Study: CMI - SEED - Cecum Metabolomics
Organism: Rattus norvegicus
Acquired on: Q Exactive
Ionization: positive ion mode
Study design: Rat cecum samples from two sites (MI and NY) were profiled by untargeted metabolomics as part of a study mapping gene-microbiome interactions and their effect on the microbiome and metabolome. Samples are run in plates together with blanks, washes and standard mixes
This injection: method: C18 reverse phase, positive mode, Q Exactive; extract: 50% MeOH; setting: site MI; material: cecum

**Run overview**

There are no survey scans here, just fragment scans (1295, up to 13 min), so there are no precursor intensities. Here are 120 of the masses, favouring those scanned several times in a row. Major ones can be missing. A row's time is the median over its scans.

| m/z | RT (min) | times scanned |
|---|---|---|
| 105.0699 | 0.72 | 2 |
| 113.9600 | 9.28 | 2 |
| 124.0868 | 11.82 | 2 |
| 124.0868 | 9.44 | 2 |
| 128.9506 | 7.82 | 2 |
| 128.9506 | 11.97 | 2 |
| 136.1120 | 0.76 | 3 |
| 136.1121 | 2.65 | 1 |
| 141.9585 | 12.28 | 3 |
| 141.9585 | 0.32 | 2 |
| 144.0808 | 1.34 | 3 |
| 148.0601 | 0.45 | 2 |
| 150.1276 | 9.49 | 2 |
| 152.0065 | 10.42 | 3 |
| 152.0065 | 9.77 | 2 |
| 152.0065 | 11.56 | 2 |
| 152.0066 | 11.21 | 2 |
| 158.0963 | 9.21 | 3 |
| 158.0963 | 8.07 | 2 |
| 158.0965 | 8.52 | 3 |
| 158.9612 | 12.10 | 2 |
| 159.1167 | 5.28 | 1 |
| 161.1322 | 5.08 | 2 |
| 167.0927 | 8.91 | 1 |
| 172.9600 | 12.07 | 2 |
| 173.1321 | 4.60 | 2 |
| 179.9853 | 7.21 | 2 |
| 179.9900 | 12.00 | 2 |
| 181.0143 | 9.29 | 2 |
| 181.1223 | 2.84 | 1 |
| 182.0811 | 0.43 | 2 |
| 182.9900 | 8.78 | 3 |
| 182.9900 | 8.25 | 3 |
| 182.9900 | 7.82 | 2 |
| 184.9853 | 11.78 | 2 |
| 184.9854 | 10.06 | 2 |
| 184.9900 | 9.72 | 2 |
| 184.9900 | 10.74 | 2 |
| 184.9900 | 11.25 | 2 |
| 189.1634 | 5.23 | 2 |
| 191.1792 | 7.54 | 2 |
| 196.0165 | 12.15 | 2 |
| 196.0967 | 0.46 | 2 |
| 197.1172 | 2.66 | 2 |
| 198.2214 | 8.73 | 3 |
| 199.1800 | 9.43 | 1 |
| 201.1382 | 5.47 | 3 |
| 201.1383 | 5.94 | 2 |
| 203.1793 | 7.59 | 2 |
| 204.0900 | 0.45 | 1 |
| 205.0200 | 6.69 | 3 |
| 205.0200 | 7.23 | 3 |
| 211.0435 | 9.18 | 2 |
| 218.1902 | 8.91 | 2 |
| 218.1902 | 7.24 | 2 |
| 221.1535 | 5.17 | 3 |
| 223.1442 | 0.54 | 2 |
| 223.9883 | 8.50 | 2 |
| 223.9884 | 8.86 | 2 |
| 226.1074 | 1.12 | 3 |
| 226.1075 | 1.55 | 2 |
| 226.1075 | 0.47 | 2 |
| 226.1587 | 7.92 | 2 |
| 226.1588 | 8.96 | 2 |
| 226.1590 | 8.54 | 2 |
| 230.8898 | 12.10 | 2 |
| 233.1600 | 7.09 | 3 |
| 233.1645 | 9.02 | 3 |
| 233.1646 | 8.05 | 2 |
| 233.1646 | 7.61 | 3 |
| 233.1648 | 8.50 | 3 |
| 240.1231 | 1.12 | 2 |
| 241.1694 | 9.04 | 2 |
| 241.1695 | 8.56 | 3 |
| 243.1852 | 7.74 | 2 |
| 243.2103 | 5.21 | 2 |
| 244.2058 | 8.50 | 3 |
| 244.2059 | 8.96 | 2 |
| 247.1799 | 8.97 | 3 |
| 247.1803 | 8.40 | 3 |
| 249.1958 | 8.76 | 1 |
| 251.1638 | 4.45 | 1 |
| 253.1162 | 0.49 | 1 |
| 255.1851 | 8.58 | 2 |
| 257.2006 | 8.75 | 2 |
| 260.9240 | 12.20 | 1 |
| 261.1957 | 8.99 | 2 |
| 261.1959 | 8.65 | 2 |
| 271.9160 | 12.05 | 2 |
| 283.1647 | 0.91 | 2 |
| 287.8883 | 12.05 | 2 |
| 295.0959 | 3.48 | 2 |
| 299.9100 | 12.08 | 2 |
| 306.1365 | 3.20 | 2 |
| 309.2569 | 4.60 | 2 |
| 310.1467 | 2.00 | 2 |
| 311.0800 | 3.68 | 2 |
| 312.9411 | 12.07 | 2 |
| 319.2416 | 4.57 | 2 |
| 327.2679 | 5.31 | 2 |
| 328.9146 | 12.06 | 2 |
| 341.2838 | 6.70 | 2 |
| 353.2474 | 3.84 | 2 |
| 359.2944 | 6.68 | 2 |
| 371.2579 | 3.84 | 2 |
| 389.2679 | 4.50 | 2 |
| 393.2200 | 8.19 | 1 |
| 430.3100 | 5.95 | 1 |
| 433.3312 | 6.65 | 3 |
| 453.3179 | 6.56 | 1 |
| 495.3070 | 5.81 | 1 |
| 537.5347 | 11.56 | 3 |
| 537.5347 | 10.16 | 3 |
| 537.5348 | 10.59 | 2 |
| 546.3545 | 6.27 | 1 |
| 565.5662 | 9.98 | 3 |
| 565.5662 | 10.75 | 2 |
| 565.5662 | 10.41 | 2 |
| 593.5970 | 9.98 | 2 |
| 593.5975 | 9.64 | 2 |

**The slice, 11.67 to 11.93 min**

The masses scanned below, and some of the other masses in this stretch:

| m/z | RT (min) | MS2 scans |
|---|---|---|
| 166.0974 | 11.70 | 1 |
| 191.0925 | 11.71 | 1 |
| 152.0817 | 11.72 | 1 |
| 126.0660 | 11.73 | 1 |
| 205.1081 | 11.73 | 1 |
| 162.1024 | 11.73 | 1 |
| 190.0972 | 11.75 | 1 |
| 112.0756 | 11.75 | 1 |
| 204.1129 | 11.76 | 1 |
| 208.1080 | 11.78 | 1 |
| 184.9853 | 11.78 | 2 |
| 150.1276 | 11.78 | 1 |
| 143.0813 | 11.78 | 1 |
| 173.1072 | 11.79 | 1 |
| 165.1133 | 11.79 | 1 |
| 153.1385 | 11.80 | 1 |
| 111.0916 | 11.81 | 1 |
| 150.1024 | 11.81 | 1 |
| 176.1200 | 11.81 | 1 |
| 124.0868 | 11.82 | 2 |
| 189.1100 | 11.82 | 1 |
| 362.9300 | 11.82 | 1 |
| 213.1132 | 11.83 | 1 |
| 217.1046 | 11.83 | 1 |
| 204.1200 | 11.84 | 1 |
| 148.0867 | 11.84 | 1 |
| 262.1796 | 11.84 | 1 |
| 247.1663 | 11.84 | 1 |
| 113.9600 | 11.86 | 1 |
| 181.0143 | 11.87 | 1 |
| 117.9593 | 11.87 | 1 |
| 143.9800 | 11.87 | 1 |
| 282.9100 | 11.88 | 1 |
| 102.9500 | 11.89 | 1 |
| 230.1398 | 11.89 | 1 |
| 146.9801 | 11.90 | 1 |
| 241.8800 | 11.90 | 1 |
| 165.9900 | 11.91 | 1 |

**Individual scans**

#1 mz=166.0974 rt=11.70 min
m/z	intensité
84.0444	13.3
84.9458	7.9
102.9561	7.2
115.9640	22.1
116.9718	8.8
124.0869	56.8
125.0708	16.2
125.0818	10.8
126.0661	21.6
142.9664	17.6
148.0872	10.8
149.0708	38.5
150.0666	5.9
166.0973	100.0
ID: The ion is C8H12N3O+.
Assigned peaks: 166.0973 C8H12N3O+ (precursor) | 150.0666 C7H8N3O+ loss of CH4 | 149.0708 C8H9N2O+ loss of NH3 | 148.0872 C8H10N3+ loss of H2O | 126.0661 C5H8N3O+ loss of C3H4 | 125.0708 C6H9N2O+ loss of C2H3N | 124.0869 C6H10N3+ loss of C2H2O | 84.0444 C4H6NO+ loss of C4H6N2

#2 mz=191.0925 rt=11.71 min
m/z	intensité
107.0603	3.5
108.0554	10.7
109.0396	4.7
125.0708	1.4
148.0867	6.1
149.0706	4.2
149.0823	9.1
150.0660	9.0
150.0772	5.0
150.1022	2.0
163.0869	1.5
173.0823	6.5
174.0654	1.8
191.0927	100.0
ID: The ion is C9H11N4O+.
Assigned peaks: 191.0927 C9H11N4O+ (precursor) | 174.0654 C9H8N3O+ loss of NH3 | 173.0823 C9H9N4+ loss of H2O | 150.0660 C7H8N3O+ loss of C2H3N | 149.0823 C7H9N4+ loss of C2H2O | 149.0706 C8H9N2O+ loss of CH2N2 | 148.0867 C8H10N3+ loss of HNCO | 125.0708 C6H9N2O+ loss of C3H2N2 | 109.0396 C5H5N2O+ loss of C4H6N2 | 108.0554 C5H6N3+ loss of C4H5NO | 107.0603 C6H7N2+ loss of C3H4N2O

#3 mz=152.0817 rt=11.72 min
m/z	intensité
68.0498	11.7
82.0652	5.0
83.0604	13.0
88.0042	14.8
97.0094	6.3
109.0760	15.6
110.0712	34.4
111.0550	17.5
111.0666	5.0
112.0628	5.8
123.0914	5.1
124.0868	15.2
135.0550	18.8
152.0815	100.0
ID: The ion is C7H10N3O+.
Assigned peaks: 152.0815 C7H10N3O+ (precursor) | 135.0550 C7H7N2O+ loss of NH3 | 124.0868 C6H10N3+ loss of CO | 111.0550 C5H7N2O+ loss of C2H3N | 110.0712 C5H8N3+ loss of C2H2O | 109.0760 C6H9N2+ loss of HNCO | 83.0604 C4H7N2+ loss of C3H3NO | 82.0652 C5H8N+ loss of C2H2N2O | 68.0498 C4H6N+ loss of C3H4N2O

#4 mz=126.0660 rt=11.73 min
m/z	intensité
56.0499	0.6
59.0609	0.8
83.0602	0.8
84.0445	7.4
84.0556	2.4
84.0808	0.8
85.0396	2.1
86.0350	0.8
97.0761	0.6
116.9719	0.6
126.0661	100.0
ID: Ion C5H8N3O+, likely [M+H]+ of C5H7N3O; structure open.
Ranked candidates for C5H7N3O [M+H]+: 29% 2-amino-4-hydroxy-6-methylpyrimidine, Cc1cc(O)nc(N)n1 | 71% none of these
Assigned peaks: 126.0661 C5H8N3O+ (precursor) | 85.0396 C3H5N2O+ loss of C2H3N | 84.0556 C3H6N3+ loss of C2H2O | 84.0445 C4H6NO+ loss of CH2N2 | 83.0602 C4H7N2+ loss of HNCO | 59.0609 C2H7N2+ loss of C3HNO | 56.0499 C3H6N+ loss of C2H2N2O

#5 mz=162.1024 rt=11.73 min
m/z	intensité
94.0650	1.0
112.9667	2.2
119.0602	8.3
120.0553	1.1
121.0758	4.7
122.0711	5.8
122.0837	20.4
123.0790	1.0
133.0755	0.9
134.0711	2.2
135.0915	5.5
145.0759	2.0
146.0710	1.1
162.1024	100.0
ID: The ion is C9H12N3+.
Assigned peaks: 162.1024 C9H12N3+ (precursor) | 146.0710 C8H8N3+ loss of CH4 | 145.0759 C9H9N2+ loss of NH3 | 135.0915 C8H11N2+ loss of HCN | 134.0711 C7H8N3+ loss of C2H4 | 133.0755 C8H9N2+ loss of CH3N | 122.0837 C7H10N2+• | 122.0711 C6H8N3+ loss of C3H4 | 121.0758 C7H9N2+ loss of C2H3N | 120.0553 C6H6N3+ loss of C3H6 | 119.0602 C7H7N2+ loss of C2H5N | 94.0650 C6H8N+ loss of C3H4N2

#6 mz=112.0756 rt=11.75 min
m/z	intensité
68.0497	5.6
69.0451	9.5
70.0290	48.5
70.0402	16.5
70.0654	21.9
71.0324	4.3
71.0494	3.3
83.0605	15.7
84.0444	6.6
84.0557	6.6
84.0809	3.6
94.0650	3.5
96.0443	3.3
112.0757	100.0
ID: Ion C6H10NO+, likely [M+H]+ of C6H9NO; structure open.
Ranked candidates for C6H9NO [M+H]+: 8% N-Vinyl-2-pyrrolidone, C=CN1CCCC1=O | 5% 2-methyl-3,5-dihydro-2H-pyridin-4-one, CC1CC(=O)CC=N1 | 4% Cc1nc(C)c(C)o1 | 3% 4-[(E)-prop-1-enyl]azetidin-2-one, CC=CC1CC(=O)N1 | 80% none of these
Assigned peaks: 112.0757 C6H10NO+ (precursor) | 96.0443 C5H6NO+ loss of CH4 | 94.0650 C6H8N+ loss of H2O | 84.0809 C5H10N+ loss of CO | 84.0444 C4H6NO+ loss of C2H4 | 71.0494 C4H7O+ loss of C2H3N | 70.0654 C4H8N+ loss of C2H2O | 70.0290 C3H4NO+ loss of C3H6 | 68.0497 C4H6N+ loss of C2H4O

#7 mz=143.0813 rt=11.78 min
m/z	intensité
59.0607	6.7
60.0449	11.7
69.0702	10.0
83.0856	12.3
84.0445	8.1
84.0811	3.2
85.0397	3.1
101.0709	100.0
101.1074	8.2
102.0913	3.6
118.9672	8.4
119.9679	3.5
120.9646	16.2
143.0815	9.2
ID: Ion C6H11N2O2+, likely [M+H]+ of C6H10N2O2; structure open.
Ranked candidates for C6H10N2O2 [M+H]+: 22% N-[(Z)-2-acetamidoethenyl]acetamide, CC(=O)NC=CNC(C)=O | 9% CC(=O)N=C(C)NC(C)=O (in silico) | 69% none of these
Assigned peaks: 143.0815 C6H11N2O2+ (precursor) | 101.0709 C4H9N2O+ loss of C2H2O | 84.0445 C4H6NO+ loss of C2H5NO | 69.0702 C5H9+ loss of CH2N2O2 | 60.0449 C2H6NO+ loss of C4H5NO | 59.0607 C2H7N2+ loss of C4H4O2

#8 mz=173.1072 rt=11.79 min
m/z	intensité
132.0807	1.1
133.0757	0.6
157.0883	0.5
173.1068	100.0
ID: The ion is C11H13N2+.
Assigned peaks: 173.1068 C11H13N2+ (precursor) | 157.0883 C11H11N+• | 133.0757 C8H9N2+ loss of C3H4 | 132.0807 C9H10N+ loss of C2H3N

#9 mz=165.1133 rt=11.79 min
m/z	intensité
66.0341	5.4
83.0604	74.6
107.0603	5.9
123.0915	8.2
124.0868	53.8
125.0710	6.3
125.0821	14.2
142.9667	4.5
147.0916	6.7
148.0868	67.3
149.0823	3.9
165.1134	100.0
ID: The ion is C8H13N4+.
Assigned peaks: 165.1134 C8H13N4+ (precursor) | 149.0823 C7H9N4+ loss of CH4 | 148.0868 C8H10N3+ loss of NH3 | 125.0821 C5H9N4+ loss of C3H4 | 124.0868 C6H10N3+ loss of C2H3N | 123.0915 C7H11N2+ loss of CH2N2 | 107.0603 C6H7N2+ loss of C2H6N2 | 83.0604 C4H7N2+ loss of C4H6N2 | 66.0341 C4H4N+ loss of C4H9N3

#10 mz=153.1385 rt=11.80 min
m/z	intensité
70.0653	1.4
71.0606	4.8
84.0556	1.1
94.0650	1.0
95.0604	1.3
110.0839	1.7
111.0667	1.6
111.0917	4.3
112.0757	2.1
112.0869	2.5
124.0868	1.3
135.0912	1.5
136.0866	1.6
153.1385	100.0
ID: The ion is C9H17N2+.
Assigned peaks: 153.1385 C9H17N2+ (precursor) | 111.0917 C6H11N2+ loss of C3H6 | 95.0604 C5H7N2+ loss of C4H10 | 94.0650 C6H8N+ loss of C3H9N | 71.0606 C3H7N2+ loss of C6H10 | 70.0653 C4H8N+ loss of C5H9N

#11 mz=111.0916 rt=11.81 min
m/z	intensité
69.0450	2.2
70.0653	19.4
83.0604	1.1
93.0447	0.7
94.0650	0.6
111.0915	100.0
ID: The ion is C6H11N2+.
Assigned peaks: 111.0915 C6H11N2+ (precursor) | 83.0604 C4H7N2+ loss of C2H4 | 70.0653 C4H8N+ loss of C2H3N | 69.0450 C3H5N2+ loss of C3H6

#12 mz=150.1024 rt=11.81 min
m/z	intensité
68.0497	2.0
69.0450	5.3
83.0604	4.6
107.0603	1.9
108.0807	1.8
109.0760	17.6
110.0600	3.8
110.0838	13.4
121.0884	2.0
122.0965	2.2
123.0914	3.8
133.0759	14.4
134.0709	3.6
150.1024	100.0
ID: The ion is C8H12N3+.
Assigned peaks: 150.1024 C8H12N3+ (precursor) | 134.0709 C7H8N3+ loss of CH4 | 133.0759 C8H9N2+ loss of NH3 | 123.0914 C7H11N2+ loss of HCN | 109.0760 C6H9N2+ loss of C2H3N | 108.0807 C7H10N+ loss of CH2N2 | 107.0603 C6H7N2+ loss of C2H5N | 83.0604 C4H7N2+ loss of C4H5N | 69.0450 C3H5N2+ loss of C5H7N | 68.0497 C4H6N+ loss of C4H6N2

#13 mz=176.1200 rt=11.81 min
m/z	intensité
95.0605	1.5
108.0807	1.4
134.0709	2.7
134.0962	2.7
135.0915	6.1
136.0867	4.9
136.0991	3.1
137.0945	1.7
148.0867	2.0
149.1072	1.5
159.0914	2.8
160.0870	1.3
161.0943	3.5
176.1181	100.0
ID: The ion is C10H14N3+.
Assigned peaks: 176.1181 C10H14N3+ (precursor) | 161.0943 C9H11N3+• | 160.0870 C9H10N3+ loss of CH4 | 159.0914 C10H11N2+ loss of NH3 | 149.1072 C9H13N2+ loss of HCN | 148.0867 C8H10N3+ loss of C2H4 | 137.0945 C7H11N3+• | 136.0991 C8H12N2+• | 136.0867 C7H10N3+ loss of C3H4 | 135.0915 C8H11N2+ loss of C2H3N | 134.0962 C9H12N+ loss of CH2N2 | 134.0709 C7H8N3+ loss of C3H6 | 108.0807 C7H10N+ loss of C3H4N2 | 95.0605 C5H7N2+ loss of C5H7N

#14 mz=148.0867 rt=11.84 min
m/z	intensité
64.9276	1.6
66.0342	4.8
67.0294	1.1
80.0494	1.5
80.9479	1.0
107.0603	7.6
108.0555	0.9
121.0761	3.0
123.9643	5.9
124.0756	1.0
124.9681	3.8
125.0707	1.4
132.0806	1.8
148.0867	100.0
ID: The ion is C8H10N3+.
Assigned peaks: 148.0867 C8H10N3+ (precursor) | 121.0761 C7H9N2+ loss of HCN | 108.0555 C5H6N3+ loss of C3H4 | 107.0603 C6H7N2+ loss of C2H3N | 80.0494 C5H6N+ loss of C3H4N2 | 67.0294 C3H3N2+ loss of C5H7N | 66.0342 C4H4N+ loss of C4H6N2

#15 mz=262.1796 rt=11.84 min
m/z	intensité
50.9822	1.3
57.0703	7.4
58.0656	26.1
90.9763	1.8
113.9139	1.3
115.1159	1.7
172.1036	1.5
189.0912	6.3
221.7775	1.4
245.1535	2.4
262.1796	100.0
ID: The ion is C16H24NO2+.
Assigned peaks: 262.1796 C16H24NO2+ (precursor) | 245.1535 C16H21O2+ loss of NH3 | 189.0912 C12H13O2+ loss of C4H11N | 58.0656 C3H8N+ | 57.0703 C4H9+

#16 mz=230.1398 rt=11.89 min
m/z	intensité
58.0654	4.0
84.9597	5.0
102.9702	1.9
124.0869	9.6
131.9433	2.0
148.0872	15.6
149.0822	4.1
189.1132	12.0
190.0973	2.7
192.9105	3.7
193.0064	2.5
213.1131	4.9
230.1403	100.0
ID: Ion formula probably C12H16N5+.
Assigned peaks: 230.1403 C12H16N5+ (precursor) | 213.1131 C12H13N4+ loss of NH3 | 189.1132 C10H13N4+ loss of C2H3N | 149.0822 C7H9N4+ loss of C5H7N | 148.0872 C8H10N3+ loss of C4H6N2 | 124.0869 C6H10N3+ loss of C6H6N2 | 58.0654 C3H8N+ loss of C9H8N4

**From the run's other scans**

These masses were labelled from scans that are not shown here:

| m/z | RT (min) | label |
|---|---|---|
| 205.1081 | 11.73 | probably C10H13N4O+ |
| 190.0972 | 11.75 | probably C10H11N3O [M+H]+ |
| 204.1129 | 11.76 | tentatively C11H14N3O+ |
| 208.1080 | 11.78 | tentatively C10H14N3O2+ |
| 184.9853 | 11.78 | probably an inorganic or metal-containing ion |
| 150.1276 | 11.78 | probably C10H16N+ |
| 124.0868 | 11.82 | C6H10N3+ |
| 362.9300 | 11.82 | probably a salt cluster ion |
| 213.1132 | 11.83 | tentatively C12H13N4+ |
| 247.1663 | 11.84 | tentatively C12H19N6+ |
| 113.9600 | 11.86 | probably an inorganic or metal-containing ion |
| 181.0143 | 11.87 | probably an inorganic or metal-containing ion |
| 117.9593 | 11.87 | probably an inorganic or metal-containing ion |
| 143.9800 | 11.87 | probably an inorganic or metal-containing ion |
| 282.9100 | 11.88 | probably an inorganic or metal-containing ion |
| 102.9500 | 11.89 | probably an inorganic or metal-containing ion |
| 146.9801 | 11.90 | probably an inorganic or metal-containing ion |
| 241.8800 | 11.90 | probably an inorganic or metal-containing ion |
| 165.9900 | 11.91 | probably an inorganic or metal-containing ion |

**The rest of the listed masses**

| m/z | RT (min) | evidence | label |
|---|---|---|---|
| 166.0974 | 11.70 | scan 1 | C8H12N3O+ |
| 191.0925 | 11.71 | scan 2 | C9H11N4O+ |
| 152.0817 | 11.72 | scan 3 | C7H10N3O+ |
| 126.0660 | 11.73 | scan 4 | probably C5H7N3O [M+H]+ |
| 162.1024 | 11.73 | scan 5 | C9H12N3+ |
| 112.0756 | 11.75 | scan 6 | probably C6H9NO [M+H]+ |
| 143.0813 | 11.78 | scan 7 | probably C6H10N2O2 [M+H]+ |
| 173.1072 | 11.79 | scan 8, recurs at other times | C11H13N2+ (perhaps background, or a peak's tail) |
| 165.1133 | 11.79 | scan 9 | C8H13N4+ |
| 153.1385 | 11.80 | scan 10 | C9H17N2+ |
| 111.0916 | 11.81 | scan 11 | C6H11N2+ |
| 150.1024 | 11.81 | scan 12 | C8H12N3+ |
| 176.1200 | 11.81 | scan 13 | C10H14N3+ |
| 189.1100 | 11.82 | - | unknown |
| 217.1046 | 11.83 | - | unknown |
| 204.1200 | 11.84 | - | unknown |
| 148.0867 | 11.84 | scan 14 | C8H10N3+ |
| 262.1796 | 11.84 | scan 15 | C16H24NO2+ |
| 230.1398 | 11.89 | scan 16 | tentatively C12H16N5+ |